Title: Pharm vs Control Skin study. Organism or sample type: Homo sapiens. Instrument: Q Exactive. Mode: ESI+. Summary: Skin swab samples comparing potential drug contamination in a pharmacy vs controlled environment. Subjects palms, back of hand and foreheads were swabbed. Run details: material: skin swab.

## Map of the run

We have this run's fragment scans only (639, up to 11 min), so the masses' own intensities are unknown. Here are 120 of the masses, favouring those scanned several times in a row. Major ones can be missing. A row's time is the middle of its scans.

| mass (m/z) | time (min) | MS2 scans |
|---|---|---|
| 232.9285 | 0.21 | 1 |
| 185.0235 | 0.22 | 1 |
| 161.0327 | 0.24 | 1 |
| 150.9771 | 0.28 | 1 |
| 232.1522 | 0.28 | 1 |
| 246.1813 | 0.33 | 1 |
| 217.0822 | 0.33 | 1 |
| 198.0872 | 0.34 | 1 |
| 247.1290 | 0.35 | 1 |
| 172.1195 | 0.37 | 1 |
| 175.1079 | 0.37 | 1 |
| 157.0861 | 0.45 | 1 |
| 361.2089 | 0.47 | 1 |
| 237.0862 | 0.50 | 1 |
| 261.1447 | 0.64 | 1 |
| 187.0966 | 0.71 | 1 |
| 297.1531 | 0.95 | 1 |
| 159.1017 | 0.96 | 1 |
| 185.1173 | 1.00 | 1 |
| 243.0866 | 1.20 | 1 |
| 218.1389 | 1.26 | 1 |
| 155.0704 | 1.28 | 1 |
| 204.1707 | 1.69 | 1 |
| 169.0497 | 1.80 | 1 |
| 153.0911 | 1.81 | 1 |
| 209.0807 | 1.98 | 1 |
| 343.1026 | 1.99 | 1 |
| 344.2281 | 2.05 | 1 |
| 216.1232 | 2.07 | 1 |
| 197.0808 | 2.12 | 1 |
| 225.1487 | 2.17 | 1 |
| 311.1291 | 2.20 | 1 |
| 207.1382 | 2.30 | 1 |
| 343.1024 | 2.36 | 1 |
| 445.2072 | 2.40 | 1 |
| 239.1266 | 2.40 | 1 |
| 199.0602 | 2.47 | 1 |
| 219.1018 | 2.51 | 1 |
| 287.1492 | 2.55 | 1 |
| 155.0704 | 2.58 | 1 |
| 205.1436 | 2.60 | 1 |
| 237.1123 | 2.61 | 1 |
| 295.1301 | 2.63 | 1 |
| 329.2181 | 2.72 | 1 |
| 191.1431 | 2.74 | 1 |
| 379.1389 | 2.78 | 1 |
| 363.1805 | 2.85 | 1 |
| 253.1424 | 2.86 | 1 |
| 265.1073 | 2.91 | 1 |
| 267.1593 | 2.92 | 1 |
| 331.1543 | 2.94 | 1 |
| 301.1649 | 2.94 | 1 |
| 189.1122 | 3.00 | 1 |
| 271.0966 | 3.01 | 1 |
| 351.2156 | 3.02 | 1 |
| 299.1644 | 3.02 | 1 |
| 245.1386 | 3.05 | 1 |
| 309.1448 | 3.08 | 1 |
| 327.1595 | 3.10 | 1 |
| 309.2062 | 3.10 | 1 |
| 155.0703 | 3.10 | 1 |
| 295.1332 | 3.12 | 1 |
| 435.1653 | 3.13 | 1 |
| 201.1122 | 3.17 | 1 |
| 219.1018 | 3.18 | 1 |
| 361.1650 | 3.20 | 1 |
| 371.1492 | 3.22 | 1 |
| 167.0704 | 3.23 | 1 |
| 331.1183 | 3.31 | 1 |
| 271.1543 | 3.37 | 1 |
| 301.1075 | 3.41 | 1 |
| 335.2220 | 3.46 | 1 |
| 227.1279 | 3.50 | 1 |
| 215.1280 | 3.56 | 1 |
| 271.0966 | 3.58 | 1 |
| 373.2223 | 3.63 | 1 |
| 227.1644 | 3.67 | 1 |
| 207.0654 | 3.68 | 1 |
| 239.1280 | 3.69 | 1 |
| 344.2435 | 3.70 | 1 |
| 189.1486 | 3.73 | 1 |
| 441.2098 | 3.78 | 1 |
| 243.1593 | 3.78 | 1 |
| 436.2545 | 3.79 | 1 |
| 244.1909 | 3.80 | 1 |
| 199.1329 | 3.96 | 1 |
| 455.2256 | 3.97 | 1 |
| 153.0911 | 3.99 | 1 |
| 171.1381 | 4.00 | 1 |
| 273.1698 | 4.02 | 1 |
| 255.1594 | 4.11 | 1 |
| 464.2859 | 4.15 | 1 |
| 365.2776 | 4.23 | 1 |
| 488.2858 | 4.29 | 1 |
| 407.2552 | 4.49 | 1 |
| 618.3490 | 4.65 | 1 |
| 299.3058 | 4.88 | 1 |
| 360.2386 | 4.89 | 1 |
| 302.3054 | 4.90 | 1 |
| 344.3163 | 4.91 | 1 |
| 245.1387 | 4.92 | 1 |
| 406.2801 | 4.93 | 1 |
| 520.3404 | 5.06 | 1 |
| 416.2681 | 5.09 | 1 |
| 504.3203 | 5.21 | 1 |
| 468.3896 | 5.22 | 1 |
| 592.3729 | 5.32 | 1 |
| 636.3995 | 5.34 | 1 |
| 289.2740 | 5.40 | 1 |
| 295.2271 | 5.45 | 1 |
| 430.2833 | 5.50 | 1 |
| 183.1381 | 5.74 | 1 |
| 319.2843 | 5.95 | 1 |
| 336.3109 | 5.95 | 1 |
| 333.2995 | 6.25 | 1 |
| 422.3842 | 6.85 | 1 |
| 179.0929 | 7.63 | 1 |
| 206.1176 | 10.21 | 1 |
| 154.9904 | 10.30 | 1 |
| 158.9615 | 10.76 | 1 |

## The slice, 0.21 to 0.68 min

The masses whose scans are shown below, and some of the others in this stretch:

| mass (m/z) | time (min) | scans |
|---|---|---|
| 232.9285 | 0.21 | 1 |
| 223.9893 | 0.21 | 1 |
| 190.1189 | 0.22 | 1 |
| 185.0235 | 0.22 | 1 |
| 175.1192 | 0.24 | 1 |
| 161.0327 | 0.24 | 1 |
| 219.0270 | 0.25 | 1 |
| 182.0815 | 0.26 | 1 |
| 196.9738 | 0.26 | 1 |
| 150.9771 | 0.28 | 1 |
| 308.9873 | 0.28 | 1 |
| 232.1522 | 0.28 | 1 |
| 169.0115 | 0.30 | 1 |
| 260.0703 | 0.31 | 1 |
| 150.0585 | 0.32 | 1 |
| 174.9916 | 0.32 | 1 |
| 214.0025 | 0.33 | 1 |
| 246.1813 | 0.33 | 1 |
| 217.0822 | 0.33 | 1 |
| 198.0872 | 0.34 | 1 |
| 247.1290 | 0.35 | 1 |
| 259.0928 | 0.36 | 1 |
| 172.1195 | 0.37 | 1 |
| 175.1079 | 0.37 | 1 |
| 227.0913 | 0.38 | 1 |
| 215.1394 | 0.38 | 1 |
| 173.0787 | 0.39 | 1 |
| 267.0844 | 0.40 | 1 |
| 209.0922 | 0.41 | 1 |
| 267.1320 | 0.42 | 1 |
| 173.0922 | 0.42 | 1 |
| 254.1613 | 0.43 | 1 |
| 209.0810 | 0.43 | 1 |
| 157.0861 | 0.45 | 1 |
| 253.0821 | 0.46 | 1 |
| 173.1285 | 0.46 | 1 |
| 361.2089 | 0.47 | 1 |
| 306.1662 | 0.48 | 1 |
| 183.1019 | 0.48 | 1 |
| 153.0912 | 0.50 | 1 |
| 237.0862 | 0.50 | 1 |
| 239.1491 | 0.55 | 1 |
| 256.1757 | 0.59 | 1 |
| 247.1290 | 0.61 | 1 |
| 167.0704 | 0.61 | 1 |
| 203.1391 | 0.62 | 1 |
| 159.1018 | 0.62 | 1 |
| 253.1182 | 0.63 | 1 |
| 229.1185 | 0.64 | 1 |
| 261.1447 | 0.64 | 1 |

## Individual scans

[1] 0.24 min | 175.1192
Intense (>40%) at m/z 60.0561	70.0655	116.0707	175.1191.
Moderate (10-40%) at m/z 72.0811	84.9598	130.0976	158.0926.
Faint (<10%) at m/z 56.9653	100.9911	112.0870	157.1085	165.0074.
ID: C6H14N4O2, seen as [M+H]+. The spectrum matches Arginine, C(=O)(O)C(N)CCCNC(=N)N (MSI level 2).
Peaks:
m/z 175.1191 C6H15N4O2+ precursor
m/z 158.0926 C6H12N3O2+ (loss of NH3)
m/z 157.1085 C6H13N4O+ (loss of H2O)
m/z 130.0976 C5H12N3O+ (loss of CH3NO)
m/z 116.0707 C5H10NO2+ from *CCCC(N)C(=O)O
m/z 112.0870 C5H10N3+ (loss of CH5NO2)
m/z 72.0811 C4H10N+
m/z 70.0655 C4H8N+

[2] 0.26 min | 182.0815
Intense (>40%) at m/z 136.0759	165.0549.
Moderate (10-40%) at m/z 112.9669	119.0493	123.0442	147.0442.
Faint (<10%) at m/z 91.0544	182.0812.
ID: C9H11NO3, seen as [M+H]+. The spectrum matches Tyrosine, c1cc(O)ccc1CC(N)C(=O)O (MSI level 2).
Peaks:
m/z 182.0812 C9H12NO3+ precursor
m/z 165.0549 C9H9O3+ (loss of NH3)
m/z 147.0442 C9H7O2+ (loss of H2O + NH3)
m/z 136.0759 C8H10NO+ (loss of CH2O2)
m/z 123.0442 C7H7O2+ (loss of C2H5NO)
m/z 119.0493 C8H7O+ (loss of CH5NO2)
m/z 91.0544 C7H7+ (loss of C2H5NO3)

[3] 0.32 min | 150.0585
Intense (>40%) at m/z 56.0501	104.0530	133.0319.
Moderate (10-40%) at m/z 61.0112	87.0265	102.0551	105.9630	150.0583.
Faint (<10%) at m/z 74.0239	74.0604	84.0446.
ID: [M+H]+, C5H11NO2S, C(CSC)C(N)C(=O)O, Methionine [level 2] A positional isomer or stereoisomer could give the same spectrum.
Peaks:
m/z 150.0583 C5H12NO2S+ precursor
m/z 133.0319 C5H9O2S+ (loss of NH3)
m/z 104.0530 C4H10NS+ (loss of CH2O2)
m/z 102.0551 C4H8NO2+ (loss of CH4S)
m/z 87.0265 C4H7S+ (loss of CH5NO2)
m/z 84.0446 C4H6NO+
m/z 74.0604 C3H8NO+ (loss of C2H4OS)
m/z 74.0239 C2H4NO2+ (loss of C3H8S)
m/z 61.0112 C2H5S+ (loss of C3H7NO2)
m/z 56.0501 C3H6N+ (loss of C2H6O2S)

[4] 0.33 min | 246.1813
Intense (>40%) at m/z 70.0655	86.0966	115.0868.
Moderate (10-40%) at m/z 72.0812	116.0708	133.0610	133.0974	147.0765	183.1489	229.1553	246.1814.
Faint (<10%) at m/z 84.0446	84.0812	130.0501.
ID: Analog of Lysyl-Isoleucine (CCC(C)C(NC(=O)C(N)CCCCN)C(=O)O); mass difference -14.0157, -CH2. (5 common, 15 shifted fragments) Formula C11H23N3O3, [M+H]+. Probably one CH2 fewer (demethylated form or lower homolog); the site is not known. The scaffold is a hypothesis.
Peaks:
m/z 246.1814 C11H24N3O3+ precursor
m/z 229.1553 C11H21N2O3+ (loss of NH3)
m/z 183.1489 C10H19N2O+ (loss of CH5NO2)
m/z 147.0765 C5H11N2O3+ (loss of C6H13N)
m/z 133.0974 C5H13N2O2+
m/z 133.0610 C4H9N2O3+
m/z 130.0501 C5H8NO3+
m/z 116.0708 C5H10NO2+
m/z 115.0868 C5H11N2O+
m/z 86.0966 C5H12N+
m/z 84.0812 C5H10N+
m/z 84.0446 C4H6NO+
m/z 72.0812 C4H10N+
m/z 70.0655 C4H8N+

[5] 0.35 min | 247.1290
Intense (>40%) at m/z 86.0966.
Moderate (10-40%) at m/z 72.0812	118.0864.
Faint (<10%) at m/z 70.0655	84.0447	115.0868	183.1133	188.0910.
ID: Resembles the [M+H]+ spectrum of gamma-Glutamyl-2-aminobutyric acid (CCC(NC(=O)CCC(N)C(=O)O)C(=O)O, m/z 233.1132); the precursor differs by +CH2. (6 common, 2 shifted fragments) Ion C10H19N2O5+, neutral C10H18N2O5. Treat the relationship as a lead only.
Peaks:
m/z 118.0864 C5H12NO2+
m/z 86.0966 C5H12N+
m/z 84.0447 C4H6NO+
m/z 72.0812 C4H10N+

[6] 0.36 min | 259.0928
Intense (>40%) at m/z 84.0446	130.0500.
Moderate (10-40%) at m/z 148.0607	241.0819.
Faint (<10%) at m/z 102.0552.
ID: Ion formula C10H15N2O6+; adduct and structure open.
Peaks:
m/z 241.0819 C10H13N2O5+ (loss of H2O)
m/z 148.0607 C5H10NO4+
m/z 130.0500 C5H8NO3+
m/z 102.0552 C4H8NO2+
m/z 84.0446 C4H6NO+

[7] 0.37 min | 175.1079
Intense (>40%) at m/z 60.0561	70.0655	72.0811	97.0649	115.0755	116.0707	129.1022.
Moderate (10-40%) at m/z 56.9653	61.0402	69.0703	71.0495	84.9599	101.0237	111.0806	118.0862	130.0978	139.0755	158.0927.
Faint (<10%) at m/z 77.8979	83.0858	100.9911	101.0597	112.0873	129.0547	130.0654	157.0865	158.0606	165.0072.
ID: Ion C7H15N2O3+, likely [M+H]+ of C7H14N2O3; structure open.
Peaks:
m/z 129.1022 C6H13N2O+ (loss of CH2O2)
m/z 129.0547 C6H9O3+ (loss of CH6N2)
m/z 118.0862 C5H12NO2+ (loss of C2H3NO)
m/z 116.0707 C5H10NO2+ (loss of C2H5NO)
m/z 115.0755 C6H11O2+ (loss of CH4N2O)
m/z 101.0597 C5H9O2+ (loss of C2H6N2O)
m/z 101.0237 C4H5O3+ (loss of C3H10N2)
m/z 97.0649 C6H9O+ (loss of CH6N2O2)
m/z 83.0858 C6H11+ (loss of CH4N2O3)
m/z 72.0811 C4H10N+
m/z 71.0495 C4H7O+
m/z 70.0655 C4H8N+
m/z 69.0703 C5H9+

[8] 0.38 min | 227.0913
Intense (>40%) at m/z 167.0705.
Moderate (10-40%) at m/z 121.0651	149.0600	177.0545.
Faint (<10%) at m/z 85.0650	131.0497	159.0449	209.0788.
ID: Ion C11H15O5+, likely [M+H]+ of C11H14O5; structure open.
Peaks:
m/z 177.0545 C10H9O3+
m/z 167.0705 C9H11O3+ (loss of C2H4O2)
m/z 159.0449 C10H7O2+
m/z 149.0600 C9H9O2+ (loss of C2H6O3)
m/z 131.0497 C9H7O+
m/z 121.0651 C8H9O+
m/z 85.0650 C5H9O+

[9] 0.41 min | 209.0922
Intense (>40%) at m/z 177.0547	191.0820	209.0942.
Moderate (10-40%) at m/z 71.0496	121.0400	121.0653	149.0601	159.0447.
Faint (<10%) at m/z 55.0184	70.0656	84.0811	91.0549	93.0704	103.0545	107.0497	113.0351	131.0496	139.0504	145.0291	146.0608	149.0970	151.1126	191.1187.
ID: Ion C10H13N2O3+, likely [M+H]+ of C10H12N2O3; structure open.
Candidates for C10H12N2O3 [M+H]+, with the chance of each:
2-(butanoylamino)pyridine-3-carboxylic acid, CCCC(=O)Nc1ncccc1C(=O)O 45%
2-(2-methylpropanoylamino)pyridine-3-carboxylic acid, CC(C)C(=O)Nc1ncccc1C(=O)O 17%
not listed 38%
Peaks:
m/z 209.0942 C10H13N2O3+ precursor
m/z 191.0820 C10H11N2O2+ (loss of H2O)
m/z 149.0601 C9H9O2+ (loss of CH4N2O)
m/z 146.0608 C9H8NO+ (loss of CH5NO2)
m/z 145.0291 C9H5O2+
m/z 139.0504 C6H7N2O2+ (loss of C4H6O)
m/z 131.0496 C9H7O+ (loss of CH6N2O2)
m/z 121.0653 C8H9O+ (loss of C2H4N2O2)
m/z 121.0400 C6H5N2O+ (loss of C4H8O2)
m/z 113.0351 C4H5N2O2+ (loss of C6H8O)
m/z 107.0497 C7H7O+
m/z 103.0545 C8H7+
m/z 93.0704 C7H9+
m/z 91.0549 C7H7+
m/z 84.0811 C5H10N+
m/z 71.0496 C4H7O+
m/z 70.0656 C4H8N+
m/z 55.0184 C3H3O+

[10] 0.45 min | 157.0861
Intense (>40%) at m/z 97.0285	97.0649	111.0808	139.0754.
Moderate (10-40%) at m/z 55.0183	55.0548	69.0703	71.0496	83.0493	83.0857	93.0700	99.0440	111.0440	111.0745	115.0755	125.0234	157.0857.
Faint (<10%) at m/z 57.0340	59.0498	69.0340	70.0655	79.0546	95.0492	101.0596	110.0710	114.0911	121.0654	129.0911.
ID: Ion C8H13O3+, likely [M+H]+ of C8H12O3; structure open.
Candidates for C8H12O3 [M+H]+, with the chance of each:
3-(3-oxobutyl)oxolan-2-one, CC(=O)CCC1CCOC1=O 14%
5-butanoyloxolan-2-one, CCCC(=O)C1CCC(=O)O1 7%
octane-2,5,6-trione, CCC(=O)C(=O)CCC(C)=O 5%
not listed 74%
Peaks:
m/z 157.0857 C8H13O3+ precursor
m/z 139.0754 C8H11O2+ (loss of H2O)
m/z 129.0911 C7H13O2+ (loss of CO)
m/z 121.0654 C8H9O+ (loss of 2 H2O)
m/z 115.0755 C6H11O2+ (loss of C2H2O)
m/z 111.0808 C7H11O+ (loss of CH2O2)
m/z 111.0440 C6H7O2+ (loss of C2H6O)
m/z 101.0596 C5H9O2+ (loss of C3H4O)
m/z 99.0440 C5H7O2+ (loss of C3H6O)
m/z 97.0649 C6H9O+ (loss of C2H4O2)
m/z 97.0285 C5H5O2+ (loss of C3H8O)
m/z 95.0492 C6H7O+ (loss of C2H6O2)
m/z 93.0700 C7H9+ (loss of CH2O2 + H2O)
m/z 83.0857 C6H11+ (loss of C2H2O3)
m/z 83.0493 C5H7O+ (loss of C3H6O2)
m/z 79.0546 C6H7+ (loss of C2H6O3)
m/z 71.0496 C4H7O+ (loss of C4H6O2)
m/z 69.0703 C5H9+ (loss of C3H4O3)
m/z 69.0340 C4H5O+ (loss of C4H8O2)
m/z 59.0498 C3H7O+ (loss of C5H6O2)
m/z 57.0340 C3H5O+
m/z 55.0548 C4H7+
m/z 55.0183 C3H3O+

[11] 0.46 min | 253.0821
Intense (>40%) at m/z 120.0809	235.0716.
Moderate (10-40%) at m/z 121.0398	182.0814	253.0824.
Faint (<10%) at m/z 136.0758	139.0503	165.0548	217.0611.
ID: Ion C11H13N2O5+, likely [M+H]+ of C11H12N2O5; structure open. Class: Pyridines and derivatives.
Candidates for C11H12N2O5 [M+H]+, with the chance of each:
O=C(O)CCCC(=O)Nc1ncccc1C(=O)O (in silico) 15%
not listed 85%
Peaks:
m/z 253.0824 C11H13N2O5+ precursor
m/z 235.0716 C11H11N2O4+ (loss of H2O)
m/z 217.0611 C11H9N2O3+ (loss of 2 H2O)
m/z 182.0814 C9H12NO3+ (loss of C2HNO2)
m/z 165.0548 C9H9O3+ (loss of C2H4N2O2)
m/z 139.0503 C6H7N2O2+
m/z 136.0758 C8H10NO+
m/z 121.0398 C6H5N2O+
m/z 120.0809 C8H10N+

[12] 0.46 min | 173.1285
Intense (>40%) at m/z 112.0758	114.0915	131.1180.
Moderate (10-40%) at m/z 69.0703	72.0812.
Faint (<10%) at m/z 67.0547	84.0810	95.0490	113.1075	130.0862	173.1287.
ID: Tentative: N-(4-acetamidobutyl)acetamide (C8H16N2O2, [M+H]+), CC(=O)NCCCCNC(C)=O, or a close isomer.
Peaks:
m/z 173.1287 C8H17N2O2+ precursor
m/z 131.1180 C6H15N2O+ (loss of C2H2O)
m/z 130.0862 C6H12NO2+ (loss of C2H5N)
m/z 114.0915 C6H12NO+ (loss of C2H5NO)
m/z 113.1075 C6H13N2+ (loss of C2H4O2)
m/z 112.0758 C6H10NO+ (loss of C2H7NO)
m/z 95.0490 C6H7O+
m/z 84.0810 C5H10N+ (loss of C3H7NO2)
m/z 72.0812 C4H10N+
m/z 69.0703 C5H9+

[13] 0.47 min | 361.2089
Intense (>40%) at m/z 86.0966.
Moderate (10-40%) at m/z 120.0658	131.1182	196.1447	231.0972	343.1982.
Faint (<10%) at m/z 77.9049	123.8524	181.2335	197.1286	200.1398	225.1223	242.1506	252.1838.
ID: Ion C15H29N4O6+, likely [M+H]+ of C15H28N4O6; structure open.
Candidates for C15H28N4O6 [M+H]+, with the chance of each:
Ile-Gln-Thr, CCC(C)C(N)C(=O)NC(CCC(N)=O)C(=O)NC(C(=O)O)C(C)O 23%
Leu-Gln-Thr, CC(C)CC(N)C(=O)NC(CCC(N)=O)C(=O)NC(C(=O)O)C(C)O 7%
not listed 70%
Peaks:
m/z 343.1982 C15H27N4O5+ (loss of H2O)
m/z 242.1506 C11H20N3O3+
m/z 231.0972 C9H15N2O5+
m/z 200.1398 C9H18N3O2+
m/z 197.1286 C10H17N2O2+
m/z 196.1447 C10H18N3O+
m/z 131.1182 C6H15N2O+
m/z 120.0658 C4H10NO3+
m/z 86.0966 C5H12N+

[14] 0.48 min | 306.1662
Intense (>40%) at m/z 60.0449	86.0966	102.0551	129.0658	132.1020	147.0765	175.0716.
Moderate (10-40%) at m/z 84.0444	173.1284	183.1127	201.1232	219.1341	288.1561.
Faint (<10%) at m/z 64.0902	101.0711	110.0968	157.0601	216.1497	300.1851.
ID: Ion C12H24N3O6+, likely [M+H]+ of C12H23N3O6; structure open. Class: Polypeptides.
Candidates for C12H23N3O6 [M+H]+, with the chance of each:
Ser-Ser-Leu, CC(C)CC(NC(=O)C(CO)NC(=O)C(N)CO)C(=O)O 49%
Ser-Ser-Ile, CCC(C)C(NC(=O)C(CO)NC(=O)C(N)CO)C(=O)O 10%
not listed 41%
Peaks:
m/z 288.1561 C12H22N3O5+ (loss of H2O)
m/z 219.1341 C9H19N2O4+ (loss of C3H5NO2)
m/z 201.1232 C9H17N2O3+
m/z 183.1127 C9H15N2O2+
m/z 175.0716 C6H11N2O4+
m/z 173.1284 C8H17N2O2+
m/z 157.0601 C6H9N2O3+
m/z 147.0765 C5H11N2O3+
m/z 132.1020 C6H14NO2+
m/z 129.0658 C5H9N2O2+
m/z 110.0968 C7H12N+
m/z 102.0551 C4H8NO2+
m/z 101.0711 C4H9N2O+
m/z 86.0966 C5H12N+
m/z 84.0444 C4H6NO+
m/z 60.0449 C2H6NO+

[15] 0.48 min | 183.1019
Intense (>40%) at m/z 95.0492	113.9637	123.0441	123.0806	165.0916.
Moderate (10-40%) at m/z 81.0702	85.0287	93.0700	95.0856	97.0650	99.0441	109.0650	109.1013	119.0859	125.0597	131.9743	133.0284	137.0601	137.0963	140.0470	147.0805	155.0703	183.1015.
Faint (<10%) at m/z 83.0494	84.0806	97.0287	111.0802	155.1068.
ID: Ion formula C10H15O3+; adduct and structure open.
Peaks:
m/z 183.1015 C10H15O3+ precursor
m/z 165.0916 C10H13O2+ (loss of H2O)
m/z 155.1068 C9H15O2+ (loss of CO)
m/z 155.0703 C8H11O3+ (loss of C2H4)
m/z 147.0805 C10H11O+ (loss of 2 H2O)
m/z 140.0470 C7H8O3+•
m/z 137.0963 C9H13O+ (loss of CH2O2)
m/z 137.0601 C8H9O2+ (loss of C2H6O)
m/z 125.0597 C7H9O2+ (loss of C3H6O)
m/z 123.0806 C8H11O+ (loss of C2H4O2)
m/z 123.0441 C7H7O2+ (loss of C3H8O)
m/z 119.0859 C9H11+ (loss of CH2O2 + H2O)
m/z 111.0802 C7H11O+ (loss of C3H4O2)
m/z 109.1013 C8H13+ (loss of C2H2O3)
m/z 109.0650 C7H9O+ (loss of C3H6O2)
m/z 99.0441 C5H7O2+ (loss of C5H8O)
m/z 97.0650 C6H9O+ (loss of C4H6O2)
m/z 97.0287 C5H5O2+ (loss of C5H10O)
m/z 95.0856 C7H11+ (loss of C3H4O3)
m/z 95.0492 C6H7O+ (loss of C4H8O2)
m/z 93.0700 C7H9+ (loss of C3H6O3)
m/z 85.0287 C4H5O2+ (loss of C6H10O)
m/z 83.0494 C5H7O+
m/z 81.0702 C6H9+

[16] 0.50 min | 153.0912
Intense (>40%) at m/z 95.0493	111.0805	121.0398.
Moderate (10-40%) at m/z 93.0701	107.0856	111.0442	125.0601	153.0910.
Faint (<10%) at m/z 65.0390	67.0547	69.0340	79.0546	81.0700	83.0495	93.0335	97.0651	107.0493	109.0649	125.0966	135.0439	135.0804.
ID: Ion formula C9H13O2+; adduct and structure open.
Peaks:
m/z 153.0910 C9H13O2+ precursor
m/z 135.0804 C9H11O+ (loss of H2O)
m/z 125.0966 C8H13O+ (loss of CO)
m/z 125.0601 C7H9O2+ (loss of C2H4)
m/z 111.0805 C7H11O+ (loss of C2H2O)
m/z 111.0442 C6H7O2+ (loss of C3H6)
m/z 109.0649 C7H9O+ (loss of C2H4O)
m/z 107.0856 C8H11+ (loss of CH2O2)
m/z 107.0493 C7H7O+ (loss of C2H6O)
m/z 97.0651 C6H9O+ (loss of C3H4O)
m/z 95.0493 C6H7O+ (loss of C3H6O)
m/z 93.0701 C7H9+ (loss of C2H4O2)
m/z 93.0335 C6H5O+ (loss of C3H8O)
m/z 83.0495 C5H7O+ (loss of C4H6O)
m/z 81.0700 C6H9+ (loss of C3H4O2)
m/z 79.0546 C6H7+ (loss of C3H6O2)
m/z 69.0340 C4H5O+ (loss of C5H8O)
m/z 67.0547 C5H7+ (loss of C4H6O2)
m/z 65.0390 C5H5+ (loss of C4H8O2)

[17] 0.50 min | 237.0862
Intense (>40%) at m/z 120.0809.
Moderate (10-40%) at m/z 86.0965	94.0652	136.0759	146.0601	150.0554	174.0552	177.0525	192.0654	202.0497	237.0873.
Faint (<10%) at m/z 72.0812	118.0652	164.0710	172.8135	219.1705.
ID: [M+H]+ of C11H12N2O4, probably Formylkynurenine, NC(CC(=O)c1ccccc1NC=O)C(=O)O.
Candidates for C11H12N2O4 [M+H]+, with the chance of each:
Formylkynurenine, NC(CC(=O)c1ccccc1NC=O)C(=O)O 79%
4-(2-aminophenyl)-2-formamido-4-oxobutanoic acid, Nc1ccccc1C(=O)CC(NC=O)C(=O)O 5%
not listed 16%
Peaks:
m/z 237.0873 C11H13N2O4+ precursor
m/z 202.0497 C11H8NO3+ (loss of H2O + NH3)
m/z 192.0654 C10H10NO3+ (loss of CH3NO)
m/z 174.0552 C10H8NO2+ (loss of CH5NO2)
m/z 164.0710 C9H10NO2+ from *CC(=O)c1ccccc1NC=O
m/z 150.0554 C8H8NO2+ from *C(=O)c1ccccc1NC=O
m/z 146.0601 C9H8NO+ (loss of C2H5NO3)
m/z 136.0759 C8H10NO+
m/z 120.0809 C8H10N+
m/z 118.0652 C8H8N+
m/z 94.0652 C6H8N+

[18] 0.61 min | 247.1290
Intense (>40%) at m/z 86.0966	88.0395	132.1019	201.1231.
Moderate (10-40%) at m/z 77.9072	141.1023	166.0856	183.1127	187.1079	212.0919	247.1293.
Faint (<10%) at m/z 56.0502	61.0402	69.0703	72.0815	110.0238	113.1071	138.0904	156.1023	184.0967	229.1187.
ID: [M+H]+ of C10H18N2O5. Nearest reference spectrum aspartylleucine, C(=O)(O)CC(N)C(=O)NC(CC(C)C)C(=O)O; the fit is partial, so an isomer is as likely.
Peaks:
m/z 247.1293 C10H19N2O5+ precursor
m/z 229.1187 C10H17N2O4+ (loss of H2O)
m/z 212.0919 C10H14NO4+ (loss of H2O + NH3)
m/z 201.1231 C9H17N2O3+ (loss of CH2O2)
m/z 187.1079 C8H15N2O3+ (loss of C2H4O2)
m/z 184.0967 C9H14NO3+ (loss of CH5NO2)
m/z 183.1127 C9H15N2O2+ (loss of CH2O2 + H2O)
m/z 166.0856 C9H12NO2+
m/z 156.1023 C8H14NO2+ (loss of C2H5NO3)
m/z 141.1023 C7H13N2O+
m/z 132.1019 C6H14NO2+
m/z 113.1071 C6H13N2+
m/z 110.0238 C5H4NO2+
m/z 88.0395 C3H6NO2+
m/z 86.0966 C5H12N+
m/z 72.0815 C4H10N+
m/z 69.0703 C5H9+
m/z 56.0502 C3H6N+

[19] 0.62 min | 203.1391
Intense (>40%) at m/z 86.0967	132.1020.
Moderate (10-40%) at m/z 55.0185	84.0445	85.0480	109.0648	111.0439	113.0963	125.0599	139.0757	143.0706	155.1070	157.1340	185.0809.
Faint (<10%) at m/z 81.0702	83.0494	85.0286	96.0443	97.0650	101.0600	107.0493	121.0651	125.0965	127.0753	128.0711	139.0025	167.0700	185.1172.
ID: Ion C9H19N2O3+, likely [M+H]+ of C9H18N2O3; structure open.
Candidates for C9H18N2O3 [M+H]+, with the chance of each:
Ala-Leu, CC(C)CC(NC(=O)C(C)N)C(=O)O 48%
Ala-Ile, CCC(C)C(NC(=O)C(C)N)C(=O)O 8%
not listed 44%
Peaks:
m/z 157.1340 C8H17N2O+ (loss of CH2O2)
m/z 143.0706 C7H11O3+ (loss of C2H8N2)
m/z 139.0757 C8H11O2+
m/z 132.1020 C6H14NO2+ (loss of C3H5NO)
m/z 128.0711 C6H10NO2+ (loss of C3H9NO)
m/z 127.0753 C7H11O2+ (loss of C2H8N2O)
m/z 125.0965 C8H13O+ (loss of CH6N2O2)
m/z 125.0599 C7H9O2+
m/z 121.0651 C8H9O+
m/z 113.0963 C7H13O+ (loss of C2H6N2O2)
m/z 111.0439 C6H7O2+
m/z 109.0648 C7H9O+
m/z 107.0493 C7H7O+
m/z 101.0600 C5H9O2+
m/z 97.0650 C6H9O+
m/z 96.0443 C5H6NO+
m/z 86.0967 C5H12N+
m/z 85.0286 C4H5O2+
m/z 84.0445 C4H6NO+
m/z 83.0494 C5H7O+
m/z 81.0702 C6H9+
m/z 55.0185 C3H3O+

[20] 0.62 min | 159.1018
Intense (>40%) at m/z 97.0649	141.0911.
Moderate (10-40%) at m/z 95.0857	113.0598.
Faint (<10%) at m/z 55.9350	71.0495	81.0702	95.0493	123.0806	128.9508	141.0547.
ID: Ion C8H15O3+, likely [M+H]+ of C8H14O3; structure open.
Candidates for C8H14O3 [M+H]+, with the chance of each:
7-keto-n-caprylic acid, CC(=O)CCCCCC(=O)O 10%
3-(oxan-3-yl)propanoic acid, O=C(O)CCC1CCCOC1 6%
2-(2,5-dimethyloxolan-3-yl)acetic acid, CC1CC(CC(=O)O)C(C)O1 4%
not listed 80%
Peaks:
m/z 141.0911 C8H13O2+ (loss of H2O)
m/z 123.0806 C8H11O+ (loss of 2 H2O)
m/z 113.0598 C6H9O2+ (loss of C2H6O)
m/z 97.0649 C6H9O+ (loss of C2H6O2)
m/z 95.0857 C7H11+ (loss of CH2O2 + H2O)
m/z 95.0493 C6H7O+
m/z 81.0702 C6H9+ (loss of C2H6O3)
m/z 71.0495 C4H7O+ (loss of C4H8O2)

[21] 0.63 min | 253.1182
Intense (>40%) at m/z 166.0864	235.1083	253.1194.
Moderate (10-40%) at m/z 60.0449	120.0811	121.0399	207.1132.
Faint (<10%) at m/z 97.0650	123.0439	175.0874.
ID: Ion C12H17N2O4+, likely [M+H]+ of C12H16N2O4; structure open.
Candidates for C12H16N2O4 [M+H]+, with the chance of each:
Ser-phe, NC(CO)C(=O)NC(Cc1ccccc1)C(=O)O 10%
not listed 90%
Peaks:
m/z 253.1194 C12H17N2O4+ precursor
m/z 235.1083 C12H15N2O3+ (loss of H2O)
m/z 207.1132 C11H15N2O2+ (loss of CH2O2)
m/z 175.0874 C10H11N2O+ (loss of C2H6O3)
m/z 166.0864 C9H12NO2+ (loss of C3H5NO2)
m/z 121.0399 C6H5N2O+
m/z 120.0811 C8H10N+
m/z 97.0650 C6H9O+
m/z 60.0449 C2H6NO+

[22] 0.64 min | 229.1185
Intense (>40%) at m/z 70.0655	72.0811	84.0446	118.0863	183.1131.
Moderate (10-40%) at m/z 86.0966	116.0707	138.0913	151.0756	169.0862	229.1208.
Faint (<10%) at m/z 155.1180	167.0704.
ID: Appears at about the same time as scan 18, and the two masses fit one molecule, C10H18N2O5, as [M+H]+ there and [M+H-H2O]+ here. The ion is then C10H17N2O4+.
Candidates for C10H16N2O4 [M+H]+, with the chance of each:
Pyroglutamylvaline, CC(C)C(NC(=O)C1CCC(=O)N1)C(=O)O 29%
3-(3,6-dioxo-5-propan-2-ylpiperazin-2-yl)propanoic acid, CC(C)C1NC(=O)C(CCC(=O)O)NC1=O 7%
not listed 64%
Peaks:
m/z 229.1208 C10H17N2O4+ precursor
m/z 183.1131 C9H15N2O2+ (loss of CH2O2)
m/z 169.0862 C9H13O3+ (loss of CH4N2O)
m/z 167.0704 C9H11O3+ (loss of CH6N2O)
m/z 155.1180 C8H15N2O+ (loss of C2H2O3)
m/z 151.0756 C9H11O2+ (loss of CH6N2O2)
m/z 138.0913 C8H12NO+ (loss of C2H5NO3)
m/z 118.0863 C5H12NO2+
m/z 116.0707 C5H10NO2+
m/z 86.0966 C5H12N+
m/z 84.0446 C4H6NO+
m/z 72.0811 C4H10N+
m/z 70.0655 C4H8N+

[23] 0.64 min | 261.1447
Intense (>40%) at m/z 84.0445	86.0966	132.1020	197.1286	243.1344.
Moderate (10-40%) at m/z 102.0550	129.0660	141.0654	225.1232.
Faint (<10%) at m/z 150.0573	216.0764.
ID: Ion C11H21N2O5+, likely [M+H]+ of C11H20N2O5; structure open. Class: Carboxylic acids and derivatives.
Candidates for C11H20N2O5 [M+H]+, with the chance of each:
Glu-Leu, CC(C)CC(NC(=O)C(N)CCC(=O)O)C(=O)O 50%
glutamylisoleucine, CCC(C)C(NC(=O)C(N)CCC(=O)O)C(=O)O 4%
not listed 46%
Peaks:
m/z 243.1344 C11H19N2O4+ (loss of H2O)
m/z 225.1232 C11H17N2O3+ (loss of 2 H2O)
m/z 197.1286 C10H17N2O2+ (loss of CH2O2 + H2O)
m/z 141.0654 C6H9N2O2+
m/z 132.1020 C6H14NO2+
m/z 129.0660 C5H9N2O2+
m/z 102.0550 C4H8NO2+
m/z 86.0966 C5H12N+
m/z 84.0445 C4H6NO+

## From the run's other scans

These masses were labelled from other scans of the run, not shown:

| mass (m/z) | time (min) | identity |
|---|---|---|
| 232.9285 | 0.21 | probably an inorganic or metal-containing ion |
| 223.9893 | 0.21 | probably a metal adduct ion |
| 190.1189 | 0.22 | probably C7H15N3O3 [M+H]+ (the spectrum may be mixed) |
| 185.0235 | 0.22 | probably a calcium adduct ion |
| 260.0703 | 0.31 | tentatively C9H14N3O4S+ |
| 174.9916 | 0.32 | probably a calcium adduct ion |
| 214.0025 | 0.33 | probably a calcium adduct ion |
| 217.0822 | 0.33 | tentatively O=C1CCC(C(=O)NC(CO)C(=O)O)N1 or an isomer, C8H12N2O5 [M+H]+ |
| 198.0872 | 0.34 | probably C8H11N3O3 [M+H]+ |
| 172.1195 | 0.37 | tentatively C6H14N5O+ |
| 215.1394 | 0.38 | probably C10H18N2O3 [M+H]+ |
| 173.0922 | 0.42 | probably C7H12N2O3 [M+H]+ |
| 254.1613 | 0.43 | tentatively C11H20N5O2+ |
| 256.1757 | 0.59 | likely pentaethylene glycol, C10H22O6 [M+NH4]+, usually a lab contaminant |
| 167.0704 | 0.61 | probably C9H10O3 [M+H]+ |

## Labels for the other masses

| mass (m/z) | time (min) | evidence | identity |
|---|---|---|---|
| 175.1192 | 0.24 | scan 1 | putatively Arginine, C6H14N4O2 [M+H]+ |
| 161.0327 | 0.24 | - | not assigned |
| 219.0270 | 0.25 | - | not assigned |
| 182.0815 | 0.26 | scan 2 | putatively Tyrosine, C9H11NO3 [M+H]+ |
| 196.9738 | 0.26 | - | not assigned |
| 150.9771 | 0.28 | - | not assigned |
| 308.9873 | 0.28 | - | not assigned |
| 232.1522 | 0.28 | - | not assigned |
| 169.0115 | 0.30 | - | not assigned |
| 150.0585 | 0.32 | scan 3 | putatively Methionine, C5H11NO2S [M+H]+ |
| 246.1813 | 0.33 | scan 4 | probably C11H23N3O3 [M+H]+ |
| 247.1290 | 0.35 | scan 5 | probably C10H18N2O5 [M+H]+ |
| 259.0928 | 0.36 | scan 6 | C10H15N2O6+ |
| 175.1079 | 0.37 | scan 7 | probably C7H14N2O3 [M+H]+ |
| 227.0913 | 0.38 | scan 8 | probably C11H14O5 [M+H]+ |
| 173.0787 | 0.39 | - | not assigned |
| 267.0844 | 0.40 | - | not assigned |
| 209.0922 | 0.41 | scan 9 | probably C10H12N2O3 [M+H]+ |
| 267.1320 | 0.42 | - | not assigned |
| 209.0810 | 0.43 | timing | probably [M+H-H2O]+ of the molecule that gives 227.0913 (C11H14O5) |
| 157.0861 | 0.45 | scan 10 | probably C8H12O3 [M+H]+ |
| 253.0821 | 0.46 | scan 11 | probably C11H12N2O5 [M+H]+ |
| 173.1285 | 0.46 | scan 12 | tentatively N-(4-acetamidobutyl)acetamide or an isomer, C8H16N2O2 [M+H]+ |
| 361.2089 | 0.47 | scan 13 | probably C15H28N4O6 [M+H]+ |
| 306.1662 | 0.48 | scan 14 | probably C12H23N3O6 [M+H]+ |
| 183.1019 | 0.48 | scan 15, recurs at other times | C10H15O3+ (perhaps background, or a peak's tail) |
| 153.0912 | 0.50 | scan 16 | C9H13O2+ |
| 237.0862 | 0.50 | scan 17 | likely Formylkynurenine, C11H12N2O4 [M+H]+ |
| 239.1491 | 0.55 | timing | probably [M+H]+ of the molecule that gives 256.1757 (likely pentaethylene glycol), usually a lab contaminant |
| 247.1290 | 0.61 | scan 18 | tentatively aspartylleucine or an isomer, C10H18N2O5 [M+H]+ |
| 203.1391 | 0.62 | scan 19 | probably C9H18N2O3 [M+H]+ |
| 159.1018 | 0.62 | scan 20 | probably C8H14O3 [M+H]+ |
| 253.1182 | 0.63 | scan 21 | probably C12H16N2O4 [M+H]+ |
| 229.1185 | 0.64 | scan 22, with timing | probably [M+H-H2O]+ of the molecule that gives 247.1290 (tentatively aspartylleucine or an isomer) |
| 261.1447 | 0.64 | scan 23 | probably C11H20N2O5 [M+H]+ |

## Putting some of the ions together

- At 0.38 min, 2 masses probably come from one molecule, C11H14O5: 227.0913 [M+H]+ and 209.0810 [M+H-H2O]+.
- At 0.59 min, 2 masses probably come from one molecule, likely pentaethylene glycol (C10H22O6), usually a lab contaminant: 256.1757 [M+NH4]+ and 239.1491 [M+H]+.
- At 0.61 min, 2 masses probably come from one molecule, tentatively aspartylleucine or an isomer (C10H18N2O5): 247.1290 [M+H]+ and 229.1185 [M+H-H2O]+.